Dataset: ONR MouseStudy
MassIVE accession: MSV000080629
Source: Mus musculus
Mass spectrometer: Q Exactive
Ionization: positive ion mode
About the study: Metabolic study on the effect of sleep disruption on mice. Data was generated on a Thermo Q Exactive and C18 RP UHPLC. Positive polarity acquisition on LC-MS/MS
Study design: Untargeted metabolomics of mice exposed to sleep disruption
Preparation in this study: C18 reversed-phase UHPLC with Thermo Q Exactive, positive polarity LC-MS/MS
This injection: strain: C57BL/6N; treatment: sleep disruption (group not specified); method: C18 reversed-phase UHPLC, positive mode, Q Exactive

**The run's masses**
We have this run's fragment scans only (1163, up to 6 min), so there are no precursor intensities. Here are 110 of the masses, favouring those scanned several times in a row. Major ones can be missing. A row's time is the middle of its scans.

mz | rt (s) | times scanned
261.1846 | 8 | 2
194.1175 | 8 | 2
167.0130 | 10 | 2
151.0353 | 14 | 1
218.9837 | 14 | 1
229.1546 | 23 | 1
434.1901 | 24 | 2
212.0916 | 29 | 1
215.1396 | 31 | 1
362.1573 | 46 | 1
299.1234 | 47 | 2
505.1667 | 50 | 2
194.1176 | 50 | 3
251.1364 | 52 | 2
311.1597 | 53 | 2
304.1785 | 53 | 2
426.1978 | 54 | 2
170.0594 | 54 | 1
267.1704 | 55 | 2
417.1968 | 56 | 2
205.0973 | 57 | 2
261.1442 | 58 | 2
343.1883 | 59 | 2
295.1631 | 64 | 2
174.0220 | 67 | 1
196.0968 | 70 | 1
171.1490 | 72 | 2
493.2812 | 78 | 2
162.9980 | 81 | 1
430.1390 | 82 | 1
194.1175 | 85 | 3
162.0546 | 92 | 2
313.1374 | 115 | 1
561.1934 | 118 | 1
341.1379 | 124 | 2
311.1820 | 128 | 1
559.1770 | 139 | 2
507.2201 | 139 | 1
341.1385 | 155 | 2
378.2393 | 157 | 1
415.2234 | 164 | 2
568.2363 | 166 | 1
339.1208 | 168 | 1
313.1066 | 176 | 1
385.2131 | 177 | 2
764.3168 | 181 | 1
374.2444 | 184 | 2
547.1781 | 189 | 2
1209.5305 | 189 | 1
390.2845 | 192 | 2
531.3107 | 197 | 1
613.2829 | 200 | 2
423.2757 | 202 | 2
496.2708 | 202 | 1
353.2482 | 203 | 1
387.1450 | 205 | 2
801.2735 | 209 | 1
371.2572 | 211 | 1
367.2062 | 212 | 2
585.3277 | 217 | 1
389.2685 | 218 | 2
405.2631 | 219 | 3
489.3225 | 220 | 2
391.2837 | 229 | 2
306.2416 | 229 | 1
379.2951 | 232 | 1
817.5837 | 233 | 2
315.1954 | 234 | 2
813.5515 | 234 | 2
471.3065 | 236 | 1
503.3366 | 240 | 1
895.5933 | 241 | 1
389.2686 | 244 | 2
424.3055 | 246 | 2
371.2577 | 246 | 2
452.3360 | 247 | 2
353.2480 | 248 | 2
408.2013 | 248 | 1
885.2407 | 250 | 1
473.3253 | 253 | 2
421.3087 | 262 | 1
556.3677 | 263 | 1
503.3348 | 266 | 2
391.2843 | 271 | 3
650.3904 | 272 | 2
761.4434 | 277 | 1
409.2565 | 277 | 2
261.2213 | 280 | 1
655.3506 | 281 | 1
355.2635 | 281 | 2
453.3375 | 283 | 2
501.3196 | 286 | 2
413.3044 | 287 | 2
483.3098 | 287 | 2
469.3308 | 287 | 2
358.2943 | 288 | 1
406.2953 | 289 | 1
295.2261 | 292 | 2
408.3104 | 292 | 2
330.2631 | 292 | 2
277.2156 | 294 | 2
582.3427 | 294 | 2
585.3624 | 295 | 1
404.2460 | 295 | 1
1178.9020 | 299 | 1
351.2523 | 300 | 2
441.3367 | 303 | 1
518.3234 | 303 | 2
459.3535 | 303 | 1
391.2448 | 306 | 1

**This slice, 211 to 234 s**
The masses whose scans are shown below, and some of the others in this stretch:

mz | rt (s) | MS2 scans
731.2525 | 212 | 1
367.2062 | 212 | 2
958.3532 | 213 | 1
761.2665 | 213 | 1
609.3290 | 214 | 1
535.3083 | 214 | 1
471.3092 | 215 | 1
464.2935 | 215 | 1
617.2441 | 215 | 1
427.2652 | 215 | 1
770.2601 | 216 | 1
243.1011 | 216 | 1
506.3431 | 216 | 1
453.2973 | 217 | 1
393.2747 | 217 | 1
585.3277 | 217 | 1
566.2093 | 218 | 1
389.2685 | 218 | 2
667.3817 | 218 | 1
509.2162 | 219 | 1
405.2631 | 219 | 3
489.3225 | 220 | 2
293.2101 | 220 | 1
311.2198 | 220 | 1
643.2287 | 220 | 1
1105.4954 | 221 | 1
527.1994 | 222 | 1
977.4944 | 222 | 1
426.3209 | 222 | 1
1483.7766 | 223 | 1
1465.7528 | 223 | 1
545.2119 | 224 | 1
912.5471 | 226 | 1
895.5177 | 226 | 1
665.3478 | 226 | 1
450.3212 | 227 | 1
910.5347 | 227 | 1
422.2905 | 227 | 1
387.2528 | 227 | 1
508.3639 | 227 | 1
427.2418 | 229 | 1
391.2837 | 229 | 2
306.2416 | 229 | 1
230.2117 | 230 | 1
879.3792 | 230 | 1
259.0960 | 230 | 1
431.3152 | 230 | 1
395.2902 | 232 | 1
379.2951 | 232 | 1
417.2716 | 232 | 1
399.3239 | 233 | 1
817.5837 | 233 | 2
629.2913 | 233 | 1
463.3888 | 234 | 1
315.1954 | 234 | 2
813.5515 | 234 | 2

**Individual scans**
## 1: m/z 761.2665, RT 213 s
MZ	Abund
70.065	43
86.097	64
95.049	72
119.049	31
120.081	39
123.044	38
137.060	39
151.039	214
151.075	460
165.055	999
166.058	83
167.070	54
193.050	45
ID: Fragments with one fitting formula: 95.049 C6H7O+, 86.097 C5H12N+. No confident formula. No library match.

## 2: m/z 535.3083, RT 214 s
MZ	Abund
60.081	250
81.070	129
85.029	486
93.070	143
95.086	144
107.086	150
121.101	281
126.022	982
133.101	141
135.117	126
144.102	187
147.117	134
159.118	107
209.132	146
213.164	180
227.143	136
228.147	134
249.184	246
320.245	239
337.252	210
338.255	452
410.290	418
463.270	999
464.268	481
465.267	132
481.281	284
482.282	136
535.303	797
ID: Fragments with one fitting formula: 159.118 C12H15+, 147.117 C11H15+, 135.117 C10H15+, 133.101 C10H13+, 121.101 C9H13+, 107.086 C8H11+, 95.086 C7H11+, 93.070 C7H9+, 85.029 C4H5O2+, 81.070 C6H9+, 60.081 C3H10N+. Often a marker: 85.029 (the acylcarnitine marker); isomers are possible. No confident formula. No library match.

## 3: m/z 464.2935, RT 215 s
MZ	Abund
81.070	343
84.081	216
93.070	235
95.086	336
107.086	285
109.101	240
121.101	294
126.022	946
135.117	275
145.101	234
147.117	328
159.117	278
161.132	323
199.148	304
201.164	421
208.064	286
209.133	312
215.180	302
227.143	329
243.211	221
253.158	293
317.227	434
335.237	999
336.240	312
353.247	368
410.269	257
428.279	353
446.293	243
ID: Fragments with one fitting formula: 161.132 C12H17+, 159.117 C12H15+, 147.117 C11H15+, 145.101 C11H13+, 135.117 C10H15+, 121.101 C9H13+, 109.101 C8H13+, 107.086 C8H11+, 95.086 C7H11+, 93.070 C7H9+, 84.081 C5H10N+, 81.070 C6H9+. Often a marker: 84.081 (lysine or pipecolate immonium); isomers are possible. Ranked ion formulas (unconfirmed): C25H42N3O3S+ 0.35. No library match.

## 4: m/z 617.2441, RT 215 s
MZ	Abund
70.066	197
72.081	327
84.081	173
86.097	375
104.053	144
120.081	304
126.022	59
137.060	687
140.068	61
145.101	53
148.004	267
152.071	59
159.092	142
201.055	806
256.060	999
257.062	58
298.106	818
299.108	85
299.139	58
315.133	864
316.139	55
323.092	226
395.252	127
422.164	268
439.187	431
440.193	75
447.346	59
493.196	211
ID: Fragments with one fitting formula: 159.092 C10H11N2+, 145.101 C11H13+, 120.081 C8H10N+, 86.097 C5H12N+, 84.081 C5H10N+, 72.081 C4H10N+, 70.066 C4H8N+. Often a marker: 120.081 (phenylalanine immonium), 86.097 (leucine or isoleucine immonium), 84.081 (lysine or pipecolate immonium); isomers are possible. No confident formula. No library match.

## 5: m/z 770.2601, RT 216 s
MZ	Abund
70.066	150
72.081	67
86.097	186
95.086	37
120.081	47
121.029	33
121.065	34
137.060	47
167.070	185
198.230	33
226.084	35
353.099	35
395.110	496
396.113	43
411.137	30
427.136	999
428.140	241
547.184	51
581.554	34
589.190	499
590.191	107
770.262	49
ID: Fragments with one fitting formula: 86.097 C5H12N+, 72.081 C4H10N+, 70.066 C4H8N+. Often a marker: 86.097 (leucine or isoleucine immonium), 70.066 (proline immonium); isomers are possible. No confident formula. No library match.

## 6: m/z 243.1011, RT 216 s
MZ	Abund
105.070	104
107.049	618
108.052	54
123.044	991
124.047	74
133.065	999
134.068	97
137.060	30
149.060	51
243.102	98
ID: Putatively Equol (C15H14O3, [M+H]+): Oc1ccc(C2COc3cc(O)ccc3C2)cc1. Class: Phenylpropanoids and polyketides / Isoflavonoids.
Peak assignments: 105.070 C8H9+; 107.049 C7H7O+ hydroxybenzyl; 123.044 C7H7O2+; 133.065 C9H9O+; 137.060 C8H9O2+; 149.060 C9H9O2+ (*C1COc2cc(O)ccc2C1); 243.102 C15H15O3+ precursor

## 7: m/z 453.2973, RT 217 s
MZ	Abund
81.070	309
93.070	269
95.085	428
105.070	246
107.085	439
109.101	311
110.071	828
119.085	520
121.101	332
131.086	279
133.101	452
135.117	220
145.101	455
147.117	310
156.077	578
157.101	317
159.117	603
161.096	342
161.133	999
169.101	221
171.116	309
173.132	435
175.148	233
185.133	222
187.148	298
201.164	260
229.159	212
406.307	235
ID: Fragments with one fitting formula: 173.132 C13H17+, 171.116 C13H15+, 169.101 C13H13+, 161.133 C12H17+, 159.117 C12H15+, 157.101 C12H13+, 147.117 C11H15+, 145.101 C11H13+, 135.117 C10H15+, 133.101 C10H13+, 131.086 C10H11+, 121.101 C9H13+, 119.085 C9H11+, 109.101 C8H13+, 107.085 C8H11+, 105.070 C8H9+, 95.085 C7H11+, 93.070 C7H9+, 81.070 C6H9+. No confident formula. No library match.

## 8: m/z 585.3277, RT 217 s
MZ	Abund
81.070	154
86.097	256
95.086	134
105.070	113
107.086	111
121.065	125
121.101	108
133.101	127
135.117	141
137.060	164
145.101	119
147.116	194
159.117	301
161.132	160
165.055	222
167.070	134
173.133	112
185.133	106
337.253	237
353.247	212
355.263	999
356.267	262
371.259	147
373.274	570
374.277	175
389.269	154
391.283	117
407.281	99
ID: Fragments with one fitting formula: 173.133 C13H17+, 161.132 C12H17+, 159.117 C12H15+, 147.116 C11H15+, 145.101 C11H13+, 135.117 C10H15+, 133.101 C10H13+, 121.101 C9H13+, 107.086 C8H11+, 105.070 C8H9+, 95.086 C7H11+, 86.097 C5H12N+, 81.070 C6H9+. Often a marker: 86.097 (leucine or isoleucine immonium); isomers are possible. No confident formula. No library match.

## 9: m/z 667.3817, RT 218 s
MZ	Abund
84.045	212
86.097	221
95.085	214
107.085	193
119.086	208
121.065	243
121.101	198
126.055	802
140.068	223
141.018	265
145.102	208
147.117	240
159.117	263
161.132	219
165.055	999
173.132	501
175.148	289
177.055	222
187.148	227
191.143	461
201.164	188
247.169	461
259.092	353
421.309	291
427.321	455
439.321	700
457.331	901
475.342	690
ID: Fragments with one fitting formula: 173.132 C13H17+, 161.132 C12H17+, 159.117 C12H15+, 147.117 C11H15+, 145.102 C11H13+, 121.101 C9H13+, 119.086 C9H11+, 107.085 C8H11+, 95.085 C7H11+, 86.097 C5H12N+, 84.045 C4H6NO+. Often a marker: 86.097 (leucine or isoleucine immonium), 84.045 (glutamate or glutamine fragment); isomers are possible. No confident formula. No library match.

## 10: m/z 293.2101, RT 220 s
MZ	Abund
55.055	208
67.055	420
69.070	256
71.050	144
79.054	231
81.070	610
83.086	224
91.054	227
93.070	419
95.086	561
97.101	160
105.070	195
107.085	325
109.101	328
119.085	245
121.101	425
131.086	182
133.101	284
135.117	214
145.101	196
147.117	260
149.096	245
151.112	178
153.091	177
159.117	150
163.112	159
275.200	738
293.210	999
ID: The ion is C18H29O3+. Class: Fatty Acyls.
Peak assignments: 55.055 C4H7+; 67.055 C5H7+; 69.070 C5H9+; 71.050 C4H7O+; 79.054 C6H7+; 81.070 C6H9+; 83.086 C6H11+; 91.054 C7H7+; 93.070 C7H9+; 95.086 C7H11+; 97.101 C7H13+; 105.070 C8H9+; 107.085 C8H11+; 109.101 C8H13+; 119.085 C9H11+; 121.101 C9H13+; 131.086 C10H11+; 133.101 C10H13+; 135.117 C10H15+; 145.101 C11H13+; 147.117 C11H15+; 149.096 C10H13O+; 151.112 C10H15O+; 153.091 C9H13O2+; 159.117 C12H15+; 163.112 C11H15O+; 275.200 C18H27O2+; 293.210 C18H29O3+ precursor

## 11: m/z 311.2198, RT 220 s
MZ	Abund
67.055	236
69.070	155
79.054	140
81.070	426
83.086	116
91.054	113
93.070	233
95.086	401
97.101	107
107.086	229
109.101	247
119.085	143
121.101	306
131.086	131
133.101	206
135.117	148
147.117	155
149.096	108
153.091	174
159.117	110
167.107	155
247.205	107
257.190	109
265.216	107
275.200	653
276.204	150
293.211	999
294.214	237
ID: The ion is C18H31O4+.
Peak assignments: 67.055 C5H7+; 69.070 C5H9+; 79.054 C6H7+; 81.070 C6H9+; 83.086 C6H11+; 91.054 C7H7+; 93.070 C7H9+; 95.086 C7H11+; 97.101 C7H13+; 107.086 C8H11+; 109.101 C8H13+; 119.085 C9H11+; 121.101 C9H13+; 131.086 C10H11+; 133.101 C10H13+; 135.117 C10H15+; 147.117 C11H15+; 149.096 C10H13O+; 153.091 C9H13O2+; 159.117 C12H15+; 167.107 C10H15O2+; 247.205 C17H27O+; 257.190 C18H25O+; 265.216 C17H29O2+; 275.200 C18H27O2+; 293.211 C18H29O3+

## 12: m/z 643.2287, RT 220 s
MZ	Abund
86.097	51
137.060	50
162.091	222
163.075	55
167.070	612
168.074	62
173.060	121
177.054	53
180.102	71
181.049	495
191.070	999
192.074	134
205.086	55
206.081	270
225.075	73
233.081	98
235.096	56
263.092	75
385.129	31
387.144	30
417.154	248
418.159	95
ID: Fragments with one fitting formula: 86.097 C5H12N+. Ranked ion formulas (unconfirmed): C35H35N2O10+ 0.09. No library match.

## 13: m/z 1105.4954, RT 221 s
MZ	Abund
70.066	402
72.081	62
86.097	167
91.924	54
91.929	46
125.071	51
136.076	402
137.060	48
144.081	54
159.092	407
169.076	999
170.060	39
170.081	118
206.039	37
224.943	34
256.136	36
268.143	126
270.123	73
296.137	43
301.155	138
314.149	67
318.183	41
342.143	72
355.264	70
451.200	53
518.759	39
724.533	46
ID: Fragments with one fitting formula: 159.092 C10H11N2+, 144.081 C10H10N+, 125.071 C6H9N2O+, 86.097 C5H12N+, 72.081 C4H10N+, 70.066 C4H8N+. Often a marker: 159.092 (tryptophan immonium), 86.097 (leucine or isoleucine immonium), 70.066 (proline immonium); isomers are possible. No confident formula. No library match.

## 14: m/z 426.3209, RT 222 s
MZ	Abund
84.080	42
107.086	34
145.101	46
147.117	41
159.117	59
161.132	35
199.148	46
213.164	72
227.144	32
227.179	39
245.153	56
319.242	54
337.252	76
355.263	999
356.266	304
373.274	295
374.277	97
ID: cholic acid, C24H40O5, [M+NH4]+, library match (level 2). SMILES CC(CCC(=O)O)C1CCC2C3C(O)CC4CC(O)CCC4(C)C3CC(O)C12C. (Lipids and lipid-like molecules > Steroids and steroid derivatives).
Peak assignments: 107.086 C8H11+; 145.101 C11H13+; 147.117 C11H15+; 159.117 C12H15+; 161.132 C12H17+; 199.148 C15H19+; 213.164 C16H21+; 227.144 C16H19O+; 227.179 C17H23+; 337.252 C24H33O+; 355.263 C24H35O2+; 373.274 C24H37O3+

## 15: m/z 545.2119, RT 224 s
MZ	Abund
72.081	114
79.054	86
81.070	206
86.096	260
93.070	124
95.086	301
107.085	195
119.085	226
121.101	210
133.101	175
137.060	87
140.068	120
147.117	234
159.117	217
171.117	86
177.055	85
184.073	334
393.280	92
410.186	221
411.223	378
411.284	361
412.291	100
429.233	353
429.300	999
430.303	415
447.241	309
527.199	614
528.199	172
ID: Fragments with one fitting formula: 171.117 C13H15+, 159.117 C12H15+, 147.117 C11H15+, 133.101 C10H13+, 121.101 C9H13+, 119.085 C9H11+, 107.085 C8H11+, 95.086 C7H11+, 93.070 C7H9+, 86.096 C5H12N+, 81.070 C6H9+, 79.054 C6H7+, 72.081 C4H10N+. No confident formula. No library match.

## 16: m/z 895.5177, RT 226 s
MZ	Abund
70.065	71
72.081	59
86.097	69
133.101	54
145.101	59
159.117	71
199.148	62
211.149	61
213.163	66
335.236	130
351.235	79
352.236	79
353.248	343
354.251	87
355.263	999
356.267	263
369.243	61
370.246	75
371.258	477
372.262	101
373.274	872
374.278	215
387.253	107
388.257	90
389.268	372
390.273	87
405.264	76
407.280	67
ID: Fragments with one fitting formula: 159.117 C12H15+, 145.101 C11H13+, 133.101 C10H13+, 86.097 C5H12N+, 72.081 C4H10N+, 70.065 C4H8N+. No confident formula. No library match.

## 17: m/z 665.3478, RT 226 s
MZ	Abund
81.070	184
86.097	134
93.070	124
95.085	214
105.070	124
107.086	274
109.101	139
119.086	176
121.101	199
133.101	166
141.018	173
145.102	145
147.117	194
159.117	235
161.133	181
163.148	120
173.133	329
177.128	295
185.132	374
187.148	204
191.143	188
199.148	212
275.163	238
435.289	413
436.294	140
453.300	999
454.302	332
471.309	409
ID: Fragments with one fitting formula: 173.133 C13H17+, 163.148 C12H19+, 161.133 C12H17+, 159.117 C12H15+, 147.117 C11H15+, 145.102 C11H13+, 133.101 C10H13+, 121.101 C9H13+, 119.086 C9H11+, 109.101 C8H13+, 107.086 C8H11+, 105.070 C8H9+, 95.085 C7H11+, 93.070 C7H9+, 86.097 C5H12N+, 81.070 C6H9+. Ranked ion formulas (unconfirmed): C30H53N2O14+ 0.32. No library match.

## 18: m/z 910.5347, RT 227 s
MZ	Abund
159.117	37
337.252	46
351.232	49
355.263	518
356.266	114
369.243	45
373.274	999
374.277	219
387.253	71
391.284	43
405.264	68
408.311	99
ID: Ion formula probably C44H80NO18+. This ion alone may not settle the call.
Peak assignments: 337.252 C24H33O+; 351.232 C24H31O2+; 355.263 C24H35O2+; 369.243 C24H33O3+; 373.274 C24H37O3+; 387.253 C24H35O4+; 391.284 C24H39O4+; 405.264 C24H37O5+; 408.311 C24H42NO4+

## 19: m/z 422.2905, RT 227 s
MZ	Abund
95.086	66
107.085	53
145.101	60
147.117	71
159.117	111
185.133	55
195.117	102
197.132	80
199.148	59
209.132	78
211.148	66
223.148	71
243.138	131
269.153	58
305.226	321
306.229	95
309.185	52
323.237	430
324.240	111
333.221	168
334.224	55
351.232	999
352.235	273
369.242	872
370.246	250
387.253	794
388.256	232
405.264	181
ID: [M+NH4]+ of C24H36O5; a weak lead is 3a-7,12-diketo-cholanic-acid, CC(CCC(=O)O)C1CCC2C3C(=O)CC4CC(O)CCC4(C)C3CC(=O)C12C or something close to it. Class: Steroids and steroid derivatives.
Chance of each structure for C24H36O5 [M+NH4]+: 34% 3a-7,12-diketo-cholanic-acid, CC(CCC(=O)O)C1CCC2C3C(=O)CC4CC(O)CCC4(C)C3CC(=O)C12C; 5% 3alpha-Hydroxy-1,7-dioxo-5beta-cholan-24-oic Acid, CC(CCC(=O)O)C1CCC2C3C(=O)CC4CC(O)CC(=O)C4(C)C3CCC12C; 3% CC(CCC(=O)O)C1CCC2C3CC(=O)C4CC(=O)CCC4(C)C3CC(O)C12C; 58% not listed
Peak assignments: 95.086 C7H11+; 107.085 C8H11+; 145.101 C11H13+; 147.117 C11H15+; 159.117 C12H15+; 185.133 C14H17+; 195.117 C15H15+; 197.132 C15H17+; 199.148 C15H19+; 209.132 C16H17+; 211.148 C16H19+; 223.148 C17H19+; 305.226 C23H29+; 309.185 C21H25O2+; 323.237 C23H31O+; 333.221 C24H29O+; 351.232 C24H31O2+; 369.242 C24H33O3+; 387.253 C24H35O4+; 405.264 C24H37O5+

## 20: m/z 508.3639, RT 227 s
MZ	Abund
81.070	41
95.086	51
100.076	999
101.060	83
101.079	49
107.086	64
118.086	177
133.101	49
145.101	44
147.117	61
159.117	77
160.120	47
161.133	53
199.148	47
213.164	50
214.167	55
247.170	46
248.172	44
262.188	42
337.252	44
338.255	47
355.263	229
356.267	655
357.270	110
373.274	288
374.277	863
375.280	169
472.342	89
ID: [M+H]+ of C29H49NO6; a weak lead is Val-CA, CC(C)C(NC(=O)CCC(C)C1CCC2C3C(O)CC4CC(O)CCC4(C)C3CC(O)C12C)C(=O)O or something close to it. Some main peaks are unassigned, so the spectrum may be mixed.

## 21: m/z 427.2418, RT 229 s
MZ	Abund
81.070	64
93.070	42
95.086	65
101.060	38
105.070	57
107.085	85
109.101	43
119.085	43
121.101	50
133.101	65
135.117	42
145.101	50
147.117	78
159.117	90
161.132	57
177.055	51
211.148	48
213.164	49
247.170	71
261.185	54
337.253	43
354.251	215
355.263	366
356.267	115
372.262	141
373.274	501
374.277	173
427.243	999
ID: Fragments with one fitting formula: 161.132 C12H17+, 159.117 C12H15+, 147.117 C11H15+, 145.101 C11H13+, 135.117 C10H15+, 133.101 C10H13+, 121.101 C9H13+, 119.085 C9H11+, 109.101 C8H13+, 107.085 C8H11+, 105.070 C8H9+, 101.060 C5H9O2+, 95.086 C7H11+, 93.070 C7H9+, 81.070 C6H9+. No confident formula. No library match.

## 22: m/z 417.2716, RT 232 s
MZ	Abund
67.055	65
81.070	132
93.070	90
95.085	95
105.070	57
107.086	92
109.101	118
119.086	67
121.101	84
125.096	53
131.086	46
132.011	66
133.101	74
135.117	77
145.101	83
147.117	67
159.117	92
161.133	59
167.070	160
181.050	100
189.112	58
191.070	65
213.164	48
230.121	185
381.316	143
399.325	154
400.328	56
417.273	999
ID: C22H38N2NaO4+; most likely C22H38N2O4 as [M+Na]+. No structure assigned. This ion alone may not settle the call.
Peak assignments: 67.055 C5H7+; 81.070 C6H9+; 93.070 C7H9+; 95.085 C7H11+; 105.070 C8H9+; 107.086 C8H11+; 109.101 C8H13+; 119.086 C9H11+; 121.101 C9H13+; 125.096 C8H13O+; 131.086 C10H11+; 133.101 C10H13+; 135.117 C10H15+; 145.101 C11H13+; 147.117 C11H15+; 159.117 C12H15+; 161.133 C12H17+; 167.070 C9H11O3+; 181.050 C9H9O4+; 189.112 C9H17O4+; 191.070 C11H11O3+; 213.164 C16H21+; 417.273 C22H38N2NaO4+ precursor

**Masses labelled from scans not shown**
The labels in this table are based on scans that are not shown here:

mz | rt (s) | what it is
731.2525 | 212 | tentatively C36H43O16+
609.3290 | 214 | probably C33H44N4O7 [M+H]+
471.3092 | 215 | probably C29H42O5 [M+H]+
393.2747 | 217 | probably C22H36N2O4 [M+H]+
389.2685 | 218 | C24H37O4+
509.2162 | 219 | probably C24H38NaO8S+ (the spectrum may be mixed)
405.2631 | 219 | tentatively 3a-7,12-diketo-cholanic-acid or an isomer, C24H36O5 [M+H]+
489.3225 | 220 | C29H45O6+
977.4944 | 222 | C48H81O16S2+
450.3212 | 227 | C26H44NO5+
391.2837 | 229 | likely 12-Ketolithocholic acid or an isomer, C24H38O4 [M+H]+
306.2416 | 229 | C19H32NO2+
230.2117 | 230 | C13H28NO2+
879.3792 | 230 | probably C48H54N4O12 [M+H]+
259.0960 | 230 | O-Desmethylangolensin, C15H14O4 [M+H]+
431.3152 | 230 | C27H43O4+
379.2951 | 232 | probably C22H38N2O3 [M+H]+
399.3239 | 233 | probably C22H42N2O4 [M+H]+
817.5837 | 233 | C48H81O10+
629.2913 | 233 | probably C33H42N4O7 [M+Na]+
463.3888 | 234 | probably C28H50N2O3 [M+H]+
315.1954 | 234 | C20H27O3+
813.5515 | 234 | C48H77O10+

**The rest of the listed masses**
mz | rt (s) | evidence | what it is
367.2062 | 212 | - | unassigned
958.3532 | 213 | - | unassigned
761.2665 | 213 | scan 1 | unassigned
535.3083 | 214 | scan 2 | unassigned
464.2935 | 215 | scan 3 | unassigned
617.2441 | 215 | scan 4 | unassigned
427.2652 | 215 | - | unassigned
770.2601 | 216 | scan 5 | unassigned
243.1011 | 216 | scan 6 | putatively Equol, C15H14O3 [M+H]+
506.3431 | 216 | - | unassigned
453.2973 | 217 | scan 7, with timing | probably [M+H-H2O]+ of the molecule that gives 471.3092 (C29H42O5)
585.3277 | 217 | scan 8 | unassigned
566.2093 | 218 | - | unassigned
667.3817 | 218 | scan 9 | unassigned
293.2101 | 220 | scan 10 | C18H29O3+
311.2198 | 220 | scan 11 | C18H31O4+
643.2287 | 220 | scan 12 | unassigned
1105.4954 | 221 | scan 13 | unassigned
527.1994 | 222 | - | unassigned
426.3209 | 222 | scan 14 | putatively cholic acid, C24H40O5 [M+NH4]+
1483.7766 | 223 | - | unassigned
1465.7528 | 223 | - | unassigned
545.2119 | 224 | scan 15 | unassigned
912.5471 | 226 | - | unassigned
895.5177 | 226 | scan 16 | unassigned
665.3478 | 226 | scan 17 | unassigned
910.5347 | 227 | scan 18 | tentatively C44H80NO18+
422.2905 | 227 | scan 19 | tentatively 3a-7,12-diketo-cholanic-acid or an isomer, C24H36O5 [M+NH4]+
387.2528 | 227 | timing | probably [M+H-H2O]+ of the molecule that gives 422.2905 (tentatively 3a-7,12-diketo-cholanic-acid or an isomer)
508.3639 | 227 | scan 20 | tentatively Val-CA or an isomer, C29H49NO6 [M+H]+ (the spectrum may be mixed)
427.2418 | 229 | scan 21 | unassigned
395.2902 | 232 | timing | probably [M+H]+ of the molecule that gives 417.2716 (C22H38N2O4)
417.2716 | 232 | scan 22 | probably C22H38N2O4 [M+Na]+

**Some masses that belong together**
- At 215 s, 2 masses probably come from one molecule, C29H42O5: 471.3092 [M+H]+ and 453.2973 [M+H-H2O]+.
- At 227 s, 2 masses probably come from one molecule, tentatively 3a-7,12-diketo-cholanic-acid or an isomer (C24H36O5): 422.2905 [M+NH4]+ and 387.2528 [M+H-H2O]+.
- At 232 s, 2 masses probably come from one molecule, C22H38N2O4: 417.2716 [M+Na]+ and 395.2902 [M+H]+.